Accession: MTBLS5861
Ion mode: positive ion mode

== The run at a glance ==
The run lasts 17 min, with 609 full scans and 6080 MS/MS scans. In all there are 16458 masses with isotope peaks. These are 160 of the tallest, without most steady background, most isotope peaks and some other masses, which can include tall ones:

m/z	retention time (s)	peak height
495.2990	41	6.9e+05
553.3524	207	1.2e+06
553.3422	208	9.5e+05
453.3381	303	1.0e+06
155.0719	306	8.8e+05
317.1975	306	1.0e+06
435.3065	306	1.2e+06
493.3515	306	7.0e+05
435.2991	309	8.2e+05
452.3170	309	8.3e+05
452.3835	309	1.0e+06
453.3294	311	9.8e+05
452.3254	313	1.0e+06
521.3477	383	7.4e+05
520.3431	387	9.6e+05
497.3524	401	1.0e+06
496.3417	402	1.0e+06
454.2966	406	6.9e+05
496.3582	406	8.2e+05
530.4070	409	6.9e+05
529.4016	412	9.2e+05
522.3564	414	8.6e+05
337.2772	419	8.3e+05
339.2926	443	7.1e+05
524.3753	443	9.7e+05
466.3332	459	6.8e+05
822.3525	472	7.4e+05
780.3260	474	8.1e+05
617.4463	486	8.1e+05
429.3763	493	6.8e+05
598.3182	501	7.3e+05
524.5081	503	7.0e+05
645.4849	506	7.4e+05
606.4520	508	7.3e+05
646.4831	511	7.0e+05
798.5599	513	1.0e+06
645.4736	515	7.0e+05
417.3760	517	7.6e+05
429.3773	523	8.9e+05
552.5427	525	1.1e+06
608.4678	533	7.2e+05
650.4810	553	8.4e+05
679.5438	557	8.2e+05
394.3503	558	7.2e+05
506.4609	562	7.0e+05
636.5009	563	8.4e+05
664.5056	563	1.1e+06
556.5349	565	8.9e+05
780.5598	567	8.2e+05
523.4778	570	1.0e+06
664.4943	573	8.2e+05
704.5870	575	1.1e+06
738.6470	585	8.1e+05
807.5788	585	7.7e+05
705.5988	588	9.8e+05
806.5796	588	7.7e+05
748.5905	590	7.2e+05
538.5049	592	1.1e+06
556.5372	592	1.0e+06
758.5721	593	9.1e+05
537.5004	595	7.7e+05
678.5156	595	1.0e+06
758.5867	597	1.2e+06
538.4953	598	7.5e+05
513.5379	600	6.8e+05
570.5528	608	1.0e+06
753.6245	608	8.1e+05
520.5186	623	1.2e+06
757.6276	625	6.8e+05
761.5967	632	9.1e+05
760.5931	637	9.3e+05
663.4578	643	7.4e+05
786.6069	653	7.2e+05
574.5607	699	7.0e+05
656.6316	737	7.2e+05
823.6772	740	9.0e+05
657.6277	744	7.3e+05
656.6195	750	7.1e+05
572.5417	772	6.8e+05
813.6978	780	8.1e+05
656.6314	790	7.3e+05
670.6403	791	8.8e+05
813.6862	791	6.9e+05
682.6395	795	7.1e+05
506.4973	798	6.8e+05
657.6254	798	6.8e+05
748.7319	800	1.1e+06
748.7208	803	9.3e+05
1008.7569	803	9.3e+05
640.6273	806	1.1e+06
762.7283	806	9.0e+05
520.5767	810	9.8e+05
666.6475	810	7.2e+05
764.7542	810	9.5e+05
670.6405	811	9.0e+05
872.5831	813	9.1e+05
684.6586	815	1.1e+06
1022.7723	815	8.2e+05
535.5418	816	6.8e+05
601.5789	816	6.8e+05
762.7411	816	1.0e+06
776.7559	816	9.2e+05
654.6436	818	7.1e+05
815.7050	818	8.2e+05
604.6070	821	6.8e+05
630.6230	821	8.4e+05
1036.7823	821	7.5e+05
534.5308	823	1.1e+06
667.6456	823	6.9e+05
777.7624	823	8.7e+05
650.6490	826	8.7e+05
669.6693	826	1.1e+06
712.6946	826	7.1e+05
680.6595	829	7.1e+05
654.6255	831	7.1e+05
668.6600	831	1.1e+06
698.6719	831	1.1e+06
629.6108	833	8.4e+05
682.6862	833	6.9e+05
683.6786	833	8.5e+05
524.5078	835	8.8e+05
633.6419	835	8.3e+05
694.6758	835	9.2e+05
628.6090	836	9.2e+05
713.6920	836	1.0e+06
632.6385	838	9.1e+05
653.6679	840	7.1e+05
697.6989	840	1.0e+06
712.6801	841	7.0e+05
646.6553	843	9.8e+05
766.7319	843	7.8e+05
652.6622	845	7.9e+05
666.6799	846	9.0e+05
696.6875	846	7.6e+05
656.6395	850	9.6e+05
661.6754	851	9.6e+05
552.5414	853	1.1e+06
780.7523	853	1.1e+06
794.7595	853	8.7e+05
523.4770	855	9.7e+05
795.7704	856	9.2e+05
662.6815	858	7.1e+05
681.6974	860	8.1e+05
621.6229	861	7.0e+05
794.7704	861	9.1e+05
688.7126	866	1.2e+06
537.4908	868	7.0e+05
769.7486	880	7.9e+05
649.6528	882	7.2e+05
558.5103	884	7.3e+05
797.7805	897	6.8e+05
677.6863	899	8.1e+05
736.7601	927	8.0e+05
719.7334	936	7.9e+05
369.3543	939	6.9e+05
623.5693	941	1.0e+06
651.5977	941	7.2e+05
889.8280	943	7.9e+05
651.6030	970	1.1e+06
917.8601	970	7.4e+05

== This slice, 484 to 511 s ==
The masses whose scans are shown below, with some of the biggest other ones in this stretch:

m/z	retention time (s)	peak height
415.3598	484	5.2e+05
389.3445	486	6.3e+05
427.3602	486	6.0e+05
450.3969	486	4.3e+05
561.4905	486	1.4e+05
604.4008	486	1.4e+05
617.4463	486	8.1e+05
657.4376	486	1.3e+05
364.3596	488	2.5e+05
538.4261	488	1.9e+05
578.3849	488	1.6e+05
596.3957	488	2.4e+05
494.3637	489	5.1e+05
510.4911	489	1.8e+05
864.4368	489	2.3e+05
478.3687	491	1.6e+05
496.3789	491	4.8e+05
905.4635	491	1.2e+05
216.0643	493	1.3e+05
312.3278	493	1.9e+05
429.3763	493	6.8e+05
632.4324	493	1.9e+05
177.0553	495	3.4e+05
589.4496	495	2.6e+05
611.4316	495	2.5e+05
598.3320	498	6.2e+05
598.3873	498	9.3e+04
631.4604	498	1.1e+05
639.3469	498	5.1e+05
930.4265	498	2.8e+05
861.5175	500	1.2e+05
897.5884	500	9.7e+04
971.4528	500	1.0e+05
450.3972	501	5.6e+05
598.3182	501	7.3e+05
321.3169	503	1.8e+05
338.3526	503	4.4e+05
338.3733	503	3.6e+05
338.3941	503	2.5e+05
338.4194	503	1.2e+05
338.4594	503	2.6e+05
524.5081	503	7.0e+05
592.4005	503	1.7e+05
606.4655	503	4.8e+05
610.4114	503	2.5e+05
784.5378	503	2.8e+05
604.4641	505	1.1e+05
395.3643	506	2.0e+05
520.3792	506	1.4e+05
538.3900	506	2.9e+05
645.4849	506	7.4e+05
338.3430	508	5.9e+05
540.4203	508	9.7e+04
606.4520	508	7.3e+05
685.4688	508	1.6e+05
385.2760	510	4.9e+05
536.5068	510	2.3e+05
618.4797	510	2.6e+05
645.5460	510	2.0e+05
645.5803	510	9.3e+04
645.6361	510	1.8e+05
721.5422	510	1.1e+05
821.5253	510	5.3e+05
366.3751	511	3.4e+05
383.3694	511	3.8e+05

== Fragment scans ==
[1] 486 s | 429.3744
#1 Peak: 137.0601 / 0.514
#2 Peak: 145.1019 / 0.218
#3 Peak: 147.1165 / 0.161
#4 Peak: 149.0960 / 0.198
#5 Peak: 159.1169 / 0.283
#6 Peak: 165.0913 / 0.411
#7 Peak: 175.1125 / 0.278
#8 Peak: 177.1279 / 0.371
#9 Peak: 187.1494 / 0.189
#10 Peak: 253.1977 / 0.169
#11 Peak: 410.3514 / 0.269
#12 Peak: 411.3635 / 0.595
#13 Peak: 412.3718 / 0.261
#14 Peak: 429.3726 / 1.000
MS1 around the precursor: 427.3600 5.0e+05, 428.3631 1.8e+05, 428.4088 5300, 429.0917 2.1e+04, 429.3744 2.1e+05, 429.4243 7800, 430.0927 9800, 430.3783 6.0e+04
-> Ion formula C29H49O2+; adduct and structure open.
Fragment ions: 429.3726 C29H49O2+ (precursor) | 412.3718 C29H48O+• | 411.3635 C29H47O+ loss of H2O | 187.1494 C14H19+ | 177.1279 C12H17O+ | 175.1125 C12H15O+ | 165.0913 C10H13O2+ | 159.1169 C12H15+ | 149.0960 C10H13O+ | 147.1165 C11H15+ | 145.1019 C11H13+ | 137.0601 C8H9O2+

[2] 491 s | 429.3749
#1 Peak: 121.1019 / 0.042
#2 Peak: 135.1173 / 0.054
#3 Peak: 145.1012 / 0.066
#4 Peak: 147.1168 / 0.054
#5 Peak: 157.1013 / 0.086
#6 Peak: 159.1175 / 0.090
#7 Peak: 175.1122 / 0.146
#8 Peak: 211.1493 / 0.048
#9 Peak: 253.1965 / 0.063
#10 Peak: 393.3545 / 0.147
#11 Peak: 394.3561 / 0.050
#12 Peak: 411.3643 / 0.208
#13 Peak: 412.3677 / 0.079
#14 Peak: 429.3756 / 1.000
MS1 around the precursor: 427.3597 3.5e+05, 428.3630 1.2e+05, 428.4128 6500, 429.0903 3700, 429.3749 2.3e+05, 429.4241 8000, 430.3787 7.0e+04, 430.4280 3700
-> Ion formula C29H49O2+; adduct and structure open.
Fragment ions: 429.3756 C29H49O2+ (precursor) | 411.3643 C29H47O+ loss of H2O | 393.3545 C29H45+ loss of 2 H2O | 211.1493 C16H19+ | 175.1122 C12H15O+ | 159.1175 C12H15+ | 157.1013 C12H13+ | 147.1168 C11H15+ | 145.1012 C11H13+ | 135.1173 C10H15+ | 121.1019 C9H13+

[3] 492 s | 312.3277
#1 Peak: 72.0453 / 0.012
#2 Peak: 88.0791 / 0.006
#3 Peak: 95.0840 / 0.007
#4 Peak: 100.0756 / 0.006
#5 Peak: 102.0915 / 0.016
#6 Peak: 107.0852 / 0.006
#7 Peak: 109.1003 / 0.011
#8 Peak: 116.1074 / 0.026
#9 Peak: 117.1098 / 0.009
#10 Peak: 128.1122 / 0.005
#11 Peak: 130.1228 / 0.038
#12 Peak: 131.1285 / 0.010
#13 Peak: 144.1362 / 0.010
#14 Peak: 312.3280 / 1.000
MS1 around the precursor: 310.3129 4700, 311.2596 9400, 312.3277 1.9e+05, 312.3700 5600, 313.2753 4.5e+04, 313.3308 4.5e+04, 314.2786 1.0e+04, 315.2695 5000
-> Best ion formula, uncertain: C20H42NO+.
Possible structures for C20H41NO [M+H]+ (probability): N,N-dimethyloctadecanamide, CCCCCCCCCCCCCCCCCC(=O)N(C)C, p=45% | none of these, p=55%
Fragment ions: 312.3280 C20H42NO+ (precursor) | 130.1228 C7H16NO+ | 116.1074 C6H14NO+ | 107.0852 C8H11+ | 102.0915 C5H12NO+ | 100.0756 C5H10NO+ | 72.0453 C3H6NO+

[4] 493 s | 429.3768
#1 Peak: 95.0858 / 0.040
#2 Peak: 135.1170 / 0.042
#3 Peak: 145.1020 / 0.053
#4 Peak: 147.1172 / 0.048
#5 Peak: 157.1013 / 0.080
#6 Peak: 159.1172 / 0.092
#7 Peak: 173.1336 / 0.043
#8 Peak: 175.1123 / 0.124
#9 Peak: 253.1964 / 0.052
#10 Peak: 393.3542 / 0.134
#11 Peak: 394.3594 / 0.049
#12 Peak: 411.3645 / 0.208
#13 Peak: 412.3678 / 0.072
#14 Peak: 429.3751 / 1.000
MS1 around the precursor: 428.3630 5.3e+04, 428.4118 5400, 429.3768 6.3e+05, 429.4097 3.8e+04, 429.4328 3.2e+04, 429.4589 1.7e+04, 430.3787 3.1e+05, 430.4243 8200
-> Tentatively CCC(CCC(C)C1CCC2C3C(=O)C=C4CC(O)CCC4(C)C3CCC12C)C(C)C or a related isomer (C29H48O2, [M+H]+).
Possible structures for C29H48O2 [M+H]+ (probability): CCC(CCC(C)C1CCC2C3C(=O)C=C4CC(O)CCC4(C)C3CCC12C)C(C)C, p=24% | 6alpha-hydroxystigmast-4-en-3-one, CCC(CCC(C)C1CCC2C3CC(O)C4=CC(=O)CCC4(C)C3CCC12C)C(C)C, p=10% | CCC(CCC(C)C1CCC2C3C(C=O)=C4CC(O)CCC4(C)C3CCC12C)C(C)C, p=5% | none of these, p=61%
Fragment ions: 429.3751 C29H49O2+ (precursor) | 411.3645 C29H47O+ loss of H2O | 393.3542 C29H45+ loss of 2 H2O | 175.1123 C12H15O+ | 173.1336 C13H17+ | 159.1172 C12H15+ | 157.1013 C12H13+ | 147.1172 C11H15+ | 145.1020 C11H13+ | 135.1170 C10H15+ | 95.0858 C7H11+

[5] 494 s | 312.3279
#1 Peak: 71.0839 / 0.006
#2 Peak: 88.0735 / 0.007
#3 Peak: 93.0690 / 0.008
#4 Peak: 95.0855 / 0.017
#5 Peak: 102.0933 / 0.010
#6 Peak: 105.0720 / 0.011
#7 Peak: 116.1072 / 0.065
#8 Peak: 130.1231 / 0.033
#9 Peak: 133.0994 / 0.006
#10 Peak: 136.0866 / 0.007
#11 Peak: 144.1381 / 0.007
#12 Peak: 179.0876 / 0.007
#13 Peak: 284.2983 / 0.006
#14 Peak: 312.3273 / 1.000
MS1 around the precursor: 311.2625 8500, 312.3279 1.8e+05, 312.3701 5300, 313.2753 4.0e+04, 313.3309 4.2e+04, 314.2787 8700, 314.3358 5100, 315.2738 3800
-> Best ion formula, uncertain: C20H42NO+.
Fragment ions: 312.3273 C20H42NO+ (precursor) | 144.1381 C8H18NO+ | 130.1231 C7H16NO+ | 116.1072 C6H14NO+ | 95.0855 C7H11+

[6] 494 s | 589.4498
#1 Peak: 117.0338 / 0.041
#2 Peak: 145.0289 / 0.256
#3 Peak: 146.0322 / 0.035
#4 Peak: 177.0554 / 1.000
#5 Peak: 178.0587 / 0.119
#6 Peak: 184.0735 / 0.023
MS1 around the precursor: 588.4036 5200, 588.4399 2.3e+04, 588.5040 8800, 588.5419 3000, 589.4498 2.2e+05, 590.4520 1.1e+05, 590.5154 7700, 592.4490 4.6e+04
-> Ion formula C36H61O6+; adduct and structure open.
Fragment ions: 177.0554 C10H9O3+ | 145.0289 C9H5O2+ | 117.0338 C8H5O+

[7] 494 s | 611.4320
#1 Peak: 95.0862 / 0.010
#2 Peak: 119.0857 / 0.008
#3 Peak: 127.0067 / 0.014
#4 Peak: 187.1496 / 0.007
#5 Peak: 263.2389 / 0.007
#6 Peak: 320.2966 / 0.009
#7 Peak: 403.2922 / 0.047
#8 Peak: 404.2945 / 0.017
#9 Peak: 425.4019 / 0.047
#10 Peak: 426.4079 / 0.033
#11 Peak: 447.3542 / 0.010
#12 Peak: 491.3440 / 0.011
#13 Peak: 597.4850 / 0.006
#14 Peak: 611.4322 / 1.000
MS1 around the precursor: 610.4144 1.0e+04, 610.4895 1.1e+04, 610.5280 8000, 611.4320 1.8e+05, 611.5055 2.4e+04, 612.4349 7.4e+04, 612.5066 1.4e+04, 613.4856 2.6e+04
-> Likely formula C36H60O6 ([M+Na]+, ion C36H60NaO6+). Another ion of the same compound would help confirm this.
Fragment ions: 611.4322 C36H60NaO6+ (precursor) | 425.4019 C27H53O3+ | 263.2389 C18H31O+ | 187.1496 C14H19+ | 119.0857 C9H11+ | 95.0862 C7H11+

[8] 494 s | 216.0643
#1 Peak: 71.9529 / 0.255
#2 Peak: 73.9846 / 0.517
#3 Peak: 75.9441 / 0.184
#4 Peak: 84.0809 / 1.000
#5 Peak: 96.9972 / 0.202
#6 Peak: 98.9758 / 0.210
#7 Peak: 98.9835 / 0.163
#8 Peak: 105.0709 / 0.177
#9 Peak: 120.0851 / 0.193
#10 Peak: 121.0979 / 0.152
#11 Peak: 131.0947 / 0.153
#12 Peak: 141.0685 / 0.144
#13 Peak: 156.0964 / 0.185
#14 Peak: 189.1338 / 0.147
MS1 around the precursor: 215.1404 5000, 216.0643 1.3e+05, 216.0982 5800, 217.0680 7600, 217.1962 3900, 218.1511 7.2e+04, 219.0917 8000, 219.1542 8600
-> Small ions: 105.0709 C8H9+. No confident formula. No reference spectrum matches.

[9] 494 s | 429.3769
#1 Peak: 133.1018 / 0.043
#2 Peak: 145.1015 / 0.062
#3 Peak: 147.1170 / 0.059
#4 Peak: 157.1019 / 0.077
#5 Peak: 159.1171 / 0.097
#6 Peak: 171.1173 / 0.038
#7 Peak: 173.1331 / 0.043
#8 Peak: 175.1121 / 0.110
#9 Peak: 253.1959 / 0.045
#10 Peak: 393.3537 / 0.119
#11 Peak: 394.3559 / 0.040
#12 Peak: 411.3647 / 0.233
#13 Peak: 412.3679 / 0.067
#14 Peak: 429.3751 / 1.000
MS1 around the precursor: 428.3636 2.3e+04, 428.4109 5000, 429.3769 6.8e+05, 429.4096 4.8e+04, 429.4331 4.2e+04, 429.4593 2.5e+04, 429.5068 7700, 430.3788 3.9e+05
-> Tentatively CCC(CCC(C)C1CCC2C3C(=O)C=C4CC(O)CCC4(C)C3CCC12C)C(C)C or a related isomer (C29H48O2, [M+H]+).
Possible structures for C29H48O2 [M+H]+ (probability): CCC(CCC(C)C1CCC2C3C(=O)C=C4CC(O)CCC4(C)C3CCC12C)C(C)C, p=35% | CCC(CCC(C)C1CCC2C3C(C=O)=C4CC(O)CCC4(C)C3CCC12C)C(C)C, p=7% | Stigmastane-3,6-dione, CCC(CCC(C)C1CCC2C3CC(=O)C4CC(=O)CCC4(C)C3CCC12C)C(C)C, p=5% | none of these, p=53%
Fragment ions: 429.3751 C29H49O2+ (precursor) | 411.3647 C29H47O+ loss of H2O | 393.3537 C29H45+ loss of 2 H2O | 175.1121 C12H15O+ | 173.1331 C13H17+ | 171.1173 C13H15+ | 159.1171 C12H15+ | 157.1019 C12H13+ | 147.1170 C11H15+ | 145.1015 C11H13+ | 133.1018 C10H13+

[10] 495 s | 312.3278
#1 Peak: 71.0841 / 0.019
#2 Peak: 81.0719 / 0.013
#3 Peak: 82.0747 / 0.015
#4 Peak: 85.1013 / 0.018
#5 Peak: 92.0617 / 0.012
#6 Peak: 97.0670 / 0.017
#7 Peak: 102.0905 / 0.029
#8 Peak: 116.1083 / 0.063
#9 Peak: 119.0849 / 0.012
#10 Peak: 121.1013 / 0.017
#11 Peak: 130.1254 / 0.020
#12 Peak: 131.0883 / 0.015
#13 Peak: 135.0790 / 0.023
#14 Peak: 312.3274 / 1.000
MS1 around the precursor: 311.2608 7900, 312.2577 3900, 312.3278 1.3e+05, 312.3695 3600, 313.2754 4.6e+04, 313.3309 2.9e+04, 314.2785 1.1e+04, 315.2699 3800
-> Best ion formula, uncertain: C20H42NO+.

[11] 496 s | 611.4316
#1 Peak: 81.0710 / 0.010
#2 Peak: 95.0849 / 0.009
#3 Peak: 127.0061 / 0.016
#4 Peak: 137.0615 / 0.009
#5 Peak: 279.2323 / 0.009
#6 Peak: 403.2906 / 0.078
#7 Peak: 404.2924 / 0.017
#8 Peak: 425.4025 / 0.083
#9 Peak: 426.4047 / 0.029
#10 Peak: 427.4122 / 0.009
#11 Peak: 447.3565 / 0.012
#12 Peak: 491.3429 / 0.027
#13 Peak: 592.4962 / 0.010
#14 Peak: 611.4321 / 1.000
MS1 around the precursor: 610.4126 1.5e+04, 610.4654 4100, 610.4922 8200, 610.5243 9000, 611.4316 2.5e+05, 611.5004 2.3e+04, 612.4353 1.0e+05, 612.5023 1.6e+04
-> Ion formula C36H60NaO6+; adduct and structure open. Another ion of the same compound would help confirm this.

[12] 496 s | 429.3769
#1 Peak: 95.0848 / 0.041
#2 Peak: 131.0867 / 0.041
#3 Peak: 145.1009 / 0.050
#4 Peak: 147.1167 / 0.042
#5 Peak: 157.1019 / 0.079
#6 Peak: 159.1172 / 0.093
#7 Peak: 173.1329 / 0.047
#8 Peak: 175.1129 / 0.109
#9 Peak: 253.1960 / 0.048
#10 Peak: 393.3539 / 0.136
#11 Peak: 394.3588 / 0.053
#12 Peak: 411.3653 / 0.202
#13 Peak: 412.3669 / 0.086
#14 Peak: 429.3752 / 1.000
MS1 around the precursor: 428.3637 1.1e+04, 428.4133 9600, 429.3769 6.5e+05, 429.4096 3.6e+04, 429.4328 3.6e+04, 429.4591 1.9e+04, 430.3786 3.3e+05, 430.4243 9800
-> Tentatively CCC(CCC(C)C1CCC2C3C(=O)C=C4CC(O)CCC4(C)C3CCC12C)C(C)C or a related isomer (C29H48O2, [M+H]+).
Possible structures for C29H48O2 [M+H]+ (probability): CCC(CCC(C)C1CCC2C3C(=O)C=C4CC(O)CCC4(C)C3CCC12C)C(C)C, p=24% | 6alpha-hydroxystigmast-4-en-3-one, CCC(CCC(C)C1CCC2C3CC(O)C4=CC(=O)CCC4(C)C3CCC12C)C(C)C, p=10% | CCC(CCC(C)C1CCC2C3C(C=O)=C4CC(O)CCC4(C)C3CCC12C)C(C)C, p=5% | none of these, p=61%
Fragment ions: 429.3752 C29H49O2+ (precursor) | 411.3653 C29H47O+ loss of H2O | 393.3539 C29H45+ loss of 2 H2O | 175.1129 C12H15O+ | 173.1329 C13H17+ | 159.1172 C12H15+ | 157.1019 C12H13+ | 147.1167 C11H15+ | 145.1009 C11H13+ | 131.0867 C10H11+ | 95.0848 C7H11+

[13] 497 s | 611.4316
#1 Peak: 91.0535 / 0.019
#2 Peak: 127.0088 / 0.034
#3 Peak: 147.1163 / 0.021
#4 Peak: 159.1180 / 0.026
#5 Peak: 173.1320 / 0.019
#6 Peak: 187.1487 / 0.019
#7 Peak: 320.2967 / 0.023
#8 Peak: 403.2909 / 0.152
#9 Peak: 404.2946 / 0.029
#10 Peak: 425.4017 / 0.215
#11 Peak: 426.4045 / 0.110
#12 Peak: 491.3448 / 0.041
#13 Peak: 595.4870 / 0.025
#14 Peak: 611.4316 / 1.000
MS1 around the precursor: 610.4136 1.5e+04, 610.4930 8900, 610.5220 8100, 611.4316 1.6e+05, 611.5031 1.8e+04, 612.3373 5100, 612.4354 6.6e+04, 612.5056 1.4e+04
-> Ion formula C36H60NaO6+; adduct and structure open. Another ion of the same compound would help confirm this.

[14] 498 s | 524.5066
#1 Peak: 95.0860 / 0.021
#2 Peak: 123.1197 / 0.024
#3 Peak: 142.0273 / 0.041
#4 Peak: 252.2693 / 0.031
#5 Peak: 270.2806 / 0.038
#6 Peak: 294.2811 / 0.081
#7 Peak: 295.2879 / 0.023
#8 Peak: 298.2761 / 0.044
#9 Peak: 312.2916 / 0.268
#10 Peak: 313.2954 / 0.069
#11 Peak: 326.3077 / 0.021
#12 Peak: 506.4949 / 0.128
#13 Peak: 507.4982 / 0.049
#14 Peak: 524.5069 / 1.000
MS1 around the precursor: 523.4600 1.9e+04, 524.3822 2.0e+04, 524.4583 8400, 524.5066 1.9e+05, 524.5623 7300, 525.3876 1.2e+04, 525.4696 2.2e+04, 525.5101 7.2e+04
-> Likely formula C33H67NO4 ([M+H-H2O]+, ion C33H66NO3+).
Fragment ions: 524.5069 C33H66NO3+ (precursor) | 506.4949 C33H64NO2+ loss of H2O | 326.3077 C20H40NO2+ | 312.2916 C19H38NO2+ | 298.2761 C18H36NO2+ | 294.2811 C19H36NO+ | 270.2806 C17H36NO+ | 252.2693 C17H34N+ | 95.0860 C7H11+

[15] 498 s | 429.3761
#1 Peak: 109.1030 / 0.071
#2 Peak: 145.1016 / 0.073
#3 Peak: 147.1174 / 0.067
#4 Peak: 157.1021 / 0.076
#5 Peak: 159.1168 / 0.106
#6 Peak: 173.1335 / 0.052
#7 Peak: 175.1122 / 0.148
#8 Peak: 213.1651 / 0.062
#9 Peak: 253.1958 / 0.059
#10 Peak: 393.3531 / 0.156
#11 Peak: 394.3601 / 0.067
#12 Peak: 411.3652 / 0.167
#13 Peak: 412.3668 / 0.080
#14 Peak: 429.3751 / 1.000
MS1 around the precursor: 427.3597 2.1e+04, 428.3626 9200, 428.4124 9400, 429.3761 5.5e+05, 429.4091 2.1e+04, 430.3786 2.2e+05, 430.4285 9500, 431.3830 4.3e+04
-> Likely formula C29H48O2 ([M+H]+, ion C29H49O2+).
Possible structures for C29H48O2 [M+H]+ (probability): CCC(CCC(C)C1CCC2C3C(=O)C=C4CC(O)CCC4(C)C3CCC12C)C(C)C, p=24% | 6alpha-hydroxystigmast-4-en-3-one, CCC(CCC(C)C1CCC2C3CC(O)C4=CC(=O)CCC4(C)C3CCC12C)C(C)C, p=10% | CCC(CCC(C)C1CCC2C3C(C=O)=C4CC(O)CCC4(C)C3CCC12C)C(C)C, p=5% | none of these, p=61%
Fragment ions: 429.3751 C29H49O2+ (precursor) | 411.3652 C29H47O+ loss of H2O | 394.3601 C29H46+• | 393.3531 C29H45+ loss of 2 H2O | 213.1651 C16H21+ | 175.1122 C12H15O+ | 173.1335 C13H17+ | 159.1168 C12H15+ | 157.1021 C12H13+ | 147.1174 C11H15+ | 145.1016 C11H13+

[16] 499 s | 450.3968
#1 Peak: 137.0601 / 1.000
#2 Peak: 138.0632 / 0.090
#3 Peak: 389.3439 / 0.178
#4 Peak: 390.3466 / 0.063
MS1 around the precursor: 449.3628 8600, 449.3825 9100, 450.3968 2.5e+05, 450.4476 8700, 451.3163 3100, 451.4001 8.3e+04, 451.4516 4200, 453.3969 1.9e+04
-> Ion formula C28H52NO3+; adduct and structure open. A better scan would help confirm this.
Fragment ions: 389.3439 C26H45O2+ loss of C2H7NO | 137.0601 C8H9O2+

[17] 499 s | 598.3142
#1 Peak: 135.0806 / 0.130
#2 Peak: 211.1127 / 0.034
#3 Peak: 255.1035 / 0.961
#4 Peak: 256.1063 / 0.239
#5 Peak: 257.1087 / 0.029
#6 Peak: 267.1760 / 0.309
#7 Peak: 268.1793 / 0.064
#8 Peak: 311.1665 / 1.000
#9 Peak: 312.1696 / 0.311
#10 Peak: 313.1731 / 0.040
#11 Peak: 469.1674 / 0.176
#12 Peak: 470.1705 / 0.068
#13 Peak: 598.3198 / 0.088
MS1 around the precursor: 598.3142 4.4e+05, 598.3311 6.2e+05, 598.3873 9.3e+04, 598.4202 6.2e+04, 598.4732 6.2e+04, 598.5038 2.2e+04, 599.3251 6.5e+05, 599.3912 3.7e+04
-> Candidate ion formulas, none certain: C30H45N3NaO8+ 0.11. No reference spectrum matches. The spectrum may be mixed.

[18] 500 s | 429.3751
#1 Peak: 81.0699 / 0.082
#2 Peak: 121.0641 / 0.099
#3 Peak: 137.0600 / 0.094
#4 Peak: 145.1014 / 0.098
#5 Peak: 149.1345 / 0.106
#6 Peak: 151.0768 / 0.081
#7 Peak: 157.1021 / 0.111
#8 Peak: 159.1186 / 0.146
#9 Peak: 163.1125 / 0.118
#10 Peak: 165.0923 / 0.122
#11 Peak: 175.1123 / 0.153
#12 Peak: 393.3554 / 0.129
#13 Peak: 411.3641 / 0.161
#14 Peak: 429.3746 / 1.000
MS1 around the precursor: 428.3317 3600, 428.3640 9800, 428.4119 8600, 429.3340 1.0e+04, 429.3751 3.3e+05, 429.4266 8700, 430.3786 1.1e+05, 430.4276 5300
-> Likely formula C29H48O2 ([M+H]+, ion C29H49O2+).
Possible structures for C29H48O2 [M+H]+ (probability): CCC(CCC(C)C1CCC2C3C(=O)C=C4CC(O)CCC4(C)C3CCC12C)C(C)C, p=23% | 6alpha-hydroxystigmast-4-en-3-one, CCC(CCC(C)C1CCC2C3CC(O)C4=CC(=O)CCC4(C)C3CCC12C)C(C)C, p=10% | CCC(CCC(C)C1CCC2C3C(C=O)=C4CC(O)CCC4(C)C3CCC12C)C(C)C, p=5% | none of these, p=62%
Fragment ions: 429.3746 C29H49O2+ (precursor) | 411.3641 C29H47O+ loss of H2O | 393.3554 C29H45+ loss of 2 H2O | 175.1123 C12H15O+ | 165.0923 C10H13O2+ | 163.1125 C11H15O+ | 157.1021 C12H13+ | 151.0768 C9H11O2+ | 145.1014 C11H13+ | 137.0600 C8H9O2+ | 81.0699 C6H9+

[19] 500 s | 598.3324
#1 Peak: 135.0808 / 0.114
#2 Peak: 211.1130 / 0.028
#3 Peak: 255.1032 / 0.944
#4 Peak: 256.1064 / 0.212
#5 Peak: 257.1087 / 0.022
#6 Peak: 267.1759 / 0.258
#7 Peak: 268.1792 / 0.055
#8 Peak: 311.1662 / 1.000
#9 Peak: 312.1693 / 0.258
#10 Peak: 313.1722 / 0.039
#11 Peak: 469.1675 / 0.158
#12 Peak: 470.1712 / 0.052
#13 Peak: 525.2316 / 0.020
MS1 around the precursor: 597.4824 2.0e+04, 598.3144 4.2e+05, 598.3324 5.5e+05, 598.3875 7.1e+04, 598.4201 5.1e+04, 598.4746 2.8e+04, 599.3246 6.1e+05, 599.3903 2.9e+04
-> Candidate ion formulas, none certain: C34H49NO6P+ 0.12. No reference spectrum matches. The spectrum may be mixed.

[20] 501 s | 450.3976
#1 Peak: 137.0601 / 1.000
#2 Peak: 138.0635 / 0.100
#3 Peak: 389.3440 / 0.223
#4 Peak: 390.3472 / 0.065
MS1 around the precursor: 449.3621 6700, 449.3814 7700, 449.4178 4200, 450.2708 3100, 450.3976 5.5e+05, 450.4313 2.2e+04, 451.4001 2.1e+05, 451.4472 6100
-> Ion formula C28H52NO3+; adduct and structure open. A better scan would help confirm this.
Fragment ions: 389.3440 C26H45O2+ loss of C2H7NO | 137.0601 C8H9O2+

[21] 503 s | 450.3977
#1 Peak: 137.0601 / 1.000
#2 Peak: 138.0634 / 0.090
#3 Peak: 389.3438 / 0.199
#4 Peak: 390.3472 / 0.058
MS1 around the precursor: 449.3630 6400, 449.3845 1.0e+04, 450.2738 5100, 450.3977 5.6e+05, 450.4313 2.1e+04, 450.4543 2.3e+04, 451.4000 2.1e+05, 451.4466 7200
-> Ion formula C28H52NO3+; adduct and structure open. A better scan would help confirm this.
Fragment ions: 389.3438 C26H45O2+ loss of C2H7NO | 137.0601 C8H9O2+

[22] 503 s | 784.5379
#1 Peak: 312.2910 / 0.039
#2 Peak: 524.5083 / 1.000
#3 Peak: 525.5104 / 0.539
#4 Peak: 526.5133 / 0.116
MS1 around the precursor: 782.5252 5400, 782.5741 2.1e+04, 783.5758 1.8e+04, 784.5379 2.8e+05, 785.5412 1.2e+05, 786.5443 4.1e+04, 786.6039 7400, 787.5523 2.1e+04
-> Likely formula C39H78NO12P ([M+H]+, ion C39H79NO12P+). Class: Sphingolipids.
Fragment ions: 524.5083 C33H66NO3+

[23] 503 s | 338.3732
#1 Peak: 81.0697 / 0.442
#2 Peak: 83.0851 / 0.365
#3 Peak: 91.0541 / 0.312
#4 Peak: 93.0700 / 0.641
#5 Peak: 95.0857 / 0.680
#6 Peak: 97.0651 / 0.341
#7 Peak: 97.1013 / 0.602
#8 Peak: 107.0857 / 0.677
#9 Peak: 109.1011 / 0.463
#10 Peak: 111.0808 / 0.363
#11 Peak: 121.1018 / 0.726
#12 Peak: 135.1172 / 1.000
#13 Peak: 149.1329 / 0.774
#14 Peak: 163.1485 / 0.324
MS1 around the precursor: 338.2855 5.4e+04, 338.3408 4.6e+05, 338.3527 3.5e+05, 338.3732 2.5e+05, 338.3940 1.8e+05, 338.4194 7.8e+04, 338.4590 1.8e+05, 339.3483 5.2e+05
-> Small ions: 135.1172 C10H15+, 121.1018 C9H13+, 109.1011 C8H13+, 107.0857 C8H11+, 97.1013 C7H13+, 95.0857 C7H11+, 93.0700 C7H9+, 91.0541 C7H7+, 83.0851 C6H11+, 81.0697 C6H9+. Often a marker: 91.0541 (benzyl or tropylium); isomers are possible. No confident formula. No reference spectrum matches. The spectrum may be mixed.

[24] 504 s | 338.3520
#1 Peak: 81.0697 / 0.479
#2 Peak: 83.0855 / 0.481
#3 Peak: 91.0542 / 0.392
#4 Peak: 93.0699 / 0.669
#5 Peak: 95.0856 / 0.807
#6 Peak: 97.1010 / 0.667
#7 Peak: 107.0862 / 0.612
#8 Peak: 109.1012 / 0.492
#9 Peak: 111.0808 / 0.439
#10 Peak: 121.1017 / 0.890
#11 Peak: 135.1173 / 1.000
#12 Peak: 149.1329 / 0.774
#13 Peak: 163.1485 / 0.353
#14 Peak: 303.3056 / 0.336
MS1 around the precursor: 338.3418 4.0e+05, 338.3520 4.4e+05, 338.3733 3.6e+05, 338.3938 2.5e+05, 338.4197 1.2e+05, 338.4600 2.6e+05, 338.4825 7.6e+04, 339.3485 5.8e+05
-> Small ions: 135.1173 C10H15+, 121.1017 C9H13+, 109.1012 C8H13+, 107.0862 C8H11+, 97.1010 C7H13+, 95.0856 C7H11+, 93.0699 C7H9+, 91.0542 C7H7+, 83.0855 C6H11+, 81.0697 C6H9+. Often a marker: 91.0542 (benzyl or tropylium); isomers are possible. No confident formula. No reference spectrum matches. The spectrum may be mixed.

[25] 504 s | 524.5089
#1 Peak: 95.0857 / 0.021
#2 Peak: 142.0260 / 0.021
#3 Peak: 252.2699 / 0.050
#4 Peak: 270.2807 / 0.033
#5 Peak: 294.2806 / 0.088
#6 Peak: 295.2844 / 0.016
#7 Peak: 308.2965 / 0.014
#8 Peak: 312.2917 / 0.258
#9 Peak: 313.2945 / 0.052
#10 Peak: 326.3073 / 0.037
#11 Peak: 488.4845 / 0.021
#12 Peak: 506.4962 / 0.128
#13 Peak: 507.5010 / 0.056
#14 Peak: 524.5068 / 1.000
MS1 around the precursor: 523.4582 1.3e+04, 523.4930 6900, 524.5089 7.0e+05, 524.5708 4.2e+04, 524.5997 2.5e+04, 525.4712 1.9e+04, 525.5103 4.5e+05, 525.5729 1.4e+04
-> Ion formula C33H66NO3+; adduct and structure open.
Fragment ions: 524.5068 C33H66NO3+ (precursor) | 506.4962 C33H64NO2+ loss of H2O | 488.4845 C33H62NO+ loss of 2 H2O | 326.3073 C20H40NO2+ | 312.2917 C19H38NO2+ | 308.2965 C20H38NO+ | 294.2806 C19H36NO+ | 270.2807 C17H36NO+ | 252.2699 C17H34N+ | 95.0857 C7H11+

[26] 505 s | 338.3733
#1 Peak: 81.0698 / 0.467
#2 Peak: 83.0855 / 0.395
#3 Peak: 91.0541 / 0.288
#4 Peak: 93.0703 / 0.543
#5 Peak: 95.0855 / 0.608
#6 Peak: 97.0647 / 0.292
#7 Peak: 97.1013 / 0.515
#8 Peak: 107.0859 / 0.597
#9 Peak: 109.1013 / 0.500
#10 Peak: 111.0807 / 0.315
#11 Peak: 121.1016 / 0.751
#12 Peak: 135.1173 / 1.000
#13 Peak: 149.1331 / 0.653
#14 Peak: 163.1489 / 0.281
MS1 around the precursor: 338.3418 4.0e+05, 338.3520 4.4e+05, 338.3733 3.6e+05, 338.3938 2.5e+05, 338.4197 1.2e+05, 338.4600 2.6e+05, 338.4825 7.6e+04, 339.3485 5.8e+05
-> Small ions: 135.1173 C10H15+, 121.1016 C9H13+, 109.1013 C8H13+, 107.0859 C8H11+, 97.1013 C7H13+, 95.0855 C7H11+, 93.0703 C7H9+, 91.0541 C7H7+, 83.0855 C6H11+, 81.0698 C6H9+. Often a marker: 91.0541 (benzyl or tropylium); isomers are possible. No confident formula. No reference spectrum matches. The spectrum may be mixed.

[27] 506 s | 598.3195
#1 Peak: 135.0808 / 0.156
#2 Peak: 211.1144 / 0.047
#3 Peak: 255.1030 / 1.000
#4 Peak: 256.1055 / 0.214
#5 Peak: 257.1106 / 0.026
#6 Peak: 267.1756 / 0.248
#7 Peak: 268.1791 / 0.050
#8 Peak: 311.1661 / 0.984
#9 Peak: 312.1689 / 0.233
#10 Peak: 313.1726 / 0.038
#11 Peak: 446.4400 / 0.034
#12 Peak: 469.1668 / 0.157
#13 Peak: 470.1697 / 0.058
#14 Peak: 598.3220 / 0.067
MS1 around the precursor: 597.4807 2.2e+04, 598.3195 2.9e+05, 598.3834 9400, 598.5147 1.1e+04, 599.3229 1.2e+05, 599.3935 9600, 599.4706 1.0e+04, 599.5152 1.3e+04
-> Candidate ion formulas, none certain: C29H50N3O6P2+ 0.08. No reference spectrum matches.

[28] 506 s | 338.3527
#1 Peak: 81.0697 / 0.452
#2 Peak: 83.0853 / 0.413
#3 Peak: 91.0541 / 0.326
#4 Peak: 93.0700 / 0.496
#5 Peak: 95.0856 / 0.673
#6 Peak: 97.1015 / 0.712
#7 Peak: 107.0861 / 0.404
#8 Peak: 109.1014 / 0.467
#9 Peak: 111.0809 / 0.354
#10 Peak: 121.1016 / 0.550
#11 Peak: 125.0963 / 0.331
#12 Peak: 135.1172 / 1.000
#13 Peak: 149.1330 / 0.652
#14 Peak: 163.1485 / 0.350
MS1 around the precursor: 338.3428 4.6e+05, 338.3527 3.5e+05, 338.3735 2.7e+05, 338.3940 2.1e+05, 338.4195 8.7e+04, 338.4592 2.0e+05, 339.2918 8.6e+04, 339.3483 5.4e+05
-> Small ions: 135.1172 C10H15+, 121.1016 C9H13+, 109.1014 C8H13+, 107.0861 C8H11+, 97.1015 C7H13+, 95.0856 C7H11+, 93.0700 C7H9+, 91.0541 C7H7+, 83.0853 C6H11+, 81.0697 C6H9+. Often a marker: 91.0541 (benzyl or tropylium); isomers are possible. No confident formula. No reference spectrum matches. The spectrum may be mixed.

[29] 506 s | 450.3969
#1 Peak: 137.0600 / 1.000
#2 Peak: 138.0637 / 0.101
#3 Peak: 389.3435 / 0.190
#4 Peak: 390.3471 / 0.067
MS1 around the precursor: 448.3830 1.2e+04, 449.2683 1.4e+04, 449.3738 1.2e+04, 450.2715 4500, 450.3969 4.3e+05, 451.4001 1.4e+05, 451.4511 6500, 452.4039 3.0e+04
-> Ion formula C28H52NO3+; adduct and structure open. A better scan would help confirm this.
Fragment ions: 389.3435 C26H45O2+ loss of C2H7NO | 137.0600 C8H9O2+

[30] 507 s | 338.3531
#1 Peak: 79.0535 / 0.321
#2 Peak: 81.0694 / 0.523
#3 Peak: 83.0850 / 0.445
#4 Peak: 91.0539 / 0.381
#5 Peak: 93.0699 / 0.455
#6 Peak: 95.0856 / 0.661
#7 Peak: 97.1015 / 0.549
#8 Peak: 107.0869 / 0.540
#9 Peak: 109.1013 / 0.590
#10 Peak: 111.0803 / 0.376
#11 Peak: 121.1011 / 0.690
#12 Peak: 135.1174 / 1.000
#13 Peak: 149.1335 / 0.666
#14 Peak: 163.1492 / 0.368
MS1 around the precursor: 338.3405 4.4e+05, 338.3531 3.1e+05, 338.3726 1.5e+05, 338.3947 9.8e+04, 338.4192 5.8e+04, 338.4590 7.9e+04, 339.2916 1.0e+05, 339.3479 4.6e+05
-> Small ions: 135.1174 C10H15+, 121.1011 C9H13+, 109.1013 C8H13+, 107.0869 C8H11+, 97.1015 C7H13+, 95.0856 C7H11+, 93.0699 C7H9+, 91.0539 C7H7+, 83.0850 C6H11+. Often a marker: 91.0539 (benzyl or tropylium); isomers are possible. No confident formula. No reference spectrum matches. The spectrum may be mixed.

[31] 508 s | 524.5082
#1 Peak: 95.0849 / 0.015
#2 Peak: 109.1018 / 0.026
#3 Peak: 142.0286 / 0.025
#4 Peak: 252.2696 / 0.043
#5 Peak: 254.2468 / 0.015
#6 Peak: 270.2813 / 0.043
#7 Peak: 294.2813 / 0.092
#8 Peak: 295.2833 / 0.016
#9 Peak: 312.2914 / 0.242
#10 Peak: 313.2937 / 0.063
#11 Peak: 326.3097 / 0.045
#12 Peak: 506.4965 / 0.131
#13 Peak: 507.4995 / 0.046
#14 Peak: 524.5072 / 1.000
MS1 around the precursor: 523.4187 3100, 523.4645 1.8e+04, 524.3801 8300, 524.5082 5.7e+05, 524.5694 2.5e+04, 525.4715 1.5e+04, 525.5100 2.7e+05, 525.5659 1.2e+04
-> Likely formula C33H67NO4 ([M+H-H2O]+, ion C33H66NO3+).
Fragment ions: 524.5072 C33H66NO3+ (precursor) | 506.4965 C33H64NO2+ loss of H2O | 312.2914 C19H38NO2+ | 294.2813 C19H36NO+ | 270.2813 C17H36NO+ | 252.2696 C17H34N+ | 109.1018 C8H13+ | 95.0849 C7H11+

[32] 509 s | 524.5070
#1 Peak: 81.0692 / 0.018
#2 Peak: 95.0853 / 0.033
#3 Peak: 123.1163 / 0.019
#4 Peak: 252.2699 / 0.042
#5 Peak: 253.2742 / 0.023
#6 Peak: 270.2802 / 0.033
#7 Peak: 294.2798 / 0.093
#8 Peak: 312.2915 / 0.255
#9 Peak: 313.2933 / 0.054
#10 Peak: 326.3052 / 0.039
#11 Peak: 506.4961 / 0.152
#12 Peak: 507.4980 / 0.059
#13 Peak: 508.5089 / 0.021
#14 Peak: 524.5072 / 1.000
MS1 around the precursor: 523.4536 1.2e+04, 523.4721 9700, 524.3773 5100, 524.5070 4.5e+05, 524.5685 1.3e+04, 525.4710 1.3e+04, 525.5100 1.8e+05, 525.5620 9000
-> Likely formula C33H67NO4 ([M+H-H2O]+, ion C33H66NO3+).
Fragment ions: 524.5072 C33H66NO3+ (precursor) | 506.4961 C33H64NO2+ loss of H2O | 326.3052 C20H40NO2+ | 312.2915 C19H38NO2+ | 294.2798 C19H36NO+ | 270.2802 C17H36NO+ | 252.2699 C17H34N+ | 123.1163 C9H15+ | 95.0853 C7H11+ | 81.0692 C6H9+

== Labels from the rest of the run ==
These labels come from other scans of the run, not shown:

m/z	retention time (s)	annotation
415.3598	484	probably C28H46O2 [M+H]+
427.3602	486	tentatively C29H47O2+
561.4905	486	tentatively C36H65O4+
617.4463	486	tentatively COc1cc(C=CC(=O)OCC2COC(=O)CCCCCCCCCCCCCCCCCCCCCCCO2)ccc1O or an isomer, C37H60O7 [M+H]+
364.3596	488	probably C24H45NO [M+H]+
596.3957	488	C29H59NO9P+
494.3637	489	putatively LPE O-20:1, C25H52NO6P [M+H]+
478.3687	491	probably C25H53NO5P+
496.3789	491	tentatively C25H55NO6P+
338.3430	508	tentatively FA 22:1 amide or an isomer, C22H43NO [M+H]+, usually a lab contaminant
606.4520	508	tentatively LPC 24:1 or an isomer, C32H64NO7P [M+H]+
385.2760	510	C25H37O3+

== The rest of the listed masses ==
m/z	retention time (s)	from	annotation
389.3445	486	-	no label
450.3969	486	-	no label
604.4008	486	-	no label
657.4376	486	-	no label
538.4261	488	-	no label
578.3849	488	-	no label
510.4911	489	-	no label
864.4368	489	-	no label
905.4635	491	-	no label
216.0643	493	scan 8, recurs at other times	no label (perhaps background, or a peak's tail)
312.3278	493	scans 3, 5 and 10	tentatively C20H42NO+
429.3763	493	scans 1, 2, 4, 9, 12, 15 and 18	tentatively CCC(CCC(C)C1CCC2C3C(=O)C=C4CC(O)CCC4(C)C3CCC12C)C(C)C or an isomer, C29H48O2 [M+H]+
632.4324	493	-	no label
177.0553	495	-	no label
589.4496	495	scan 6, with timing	probably [M+H]+ of the molecule that gives 611.4316 (C36H60O6)
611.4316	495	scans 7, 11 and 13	probably C36H60O6 [M+Na]+
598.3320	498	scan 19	no label
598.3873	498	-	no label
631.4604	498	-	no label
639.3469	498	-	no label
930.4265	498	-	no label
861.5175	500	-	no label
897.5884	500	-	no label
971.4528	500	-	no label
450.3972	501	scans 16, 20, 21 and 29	probably C28H52NO3+
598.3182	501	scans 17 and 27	no label
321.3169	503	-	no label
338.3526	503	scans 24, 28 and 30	no label
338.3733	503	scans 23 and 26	no label
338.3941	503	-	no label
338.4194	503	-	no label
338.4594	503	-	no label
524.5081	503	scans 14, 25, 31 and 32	probably C33H67NO4 [M+H-H2O]+
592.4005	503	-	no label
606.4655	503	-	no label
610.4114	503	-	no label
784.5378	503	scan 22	probably C39H78NO12P [M+H]+
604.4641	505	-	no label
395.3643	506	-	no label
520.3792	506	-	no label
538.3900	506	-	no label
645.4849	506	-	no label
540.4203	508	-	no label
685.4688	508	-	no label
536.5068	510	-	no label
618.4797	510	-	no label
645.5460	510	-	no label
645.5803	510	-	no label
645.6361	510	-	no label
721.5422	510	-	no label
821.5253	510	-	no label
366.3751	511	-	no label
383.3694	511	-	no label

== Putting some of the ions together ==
- At 495 s, 2 masses probably come from one molecule, C36H60O6: 611.4316 [M+Na]+ and 589.4496 [M+H]+.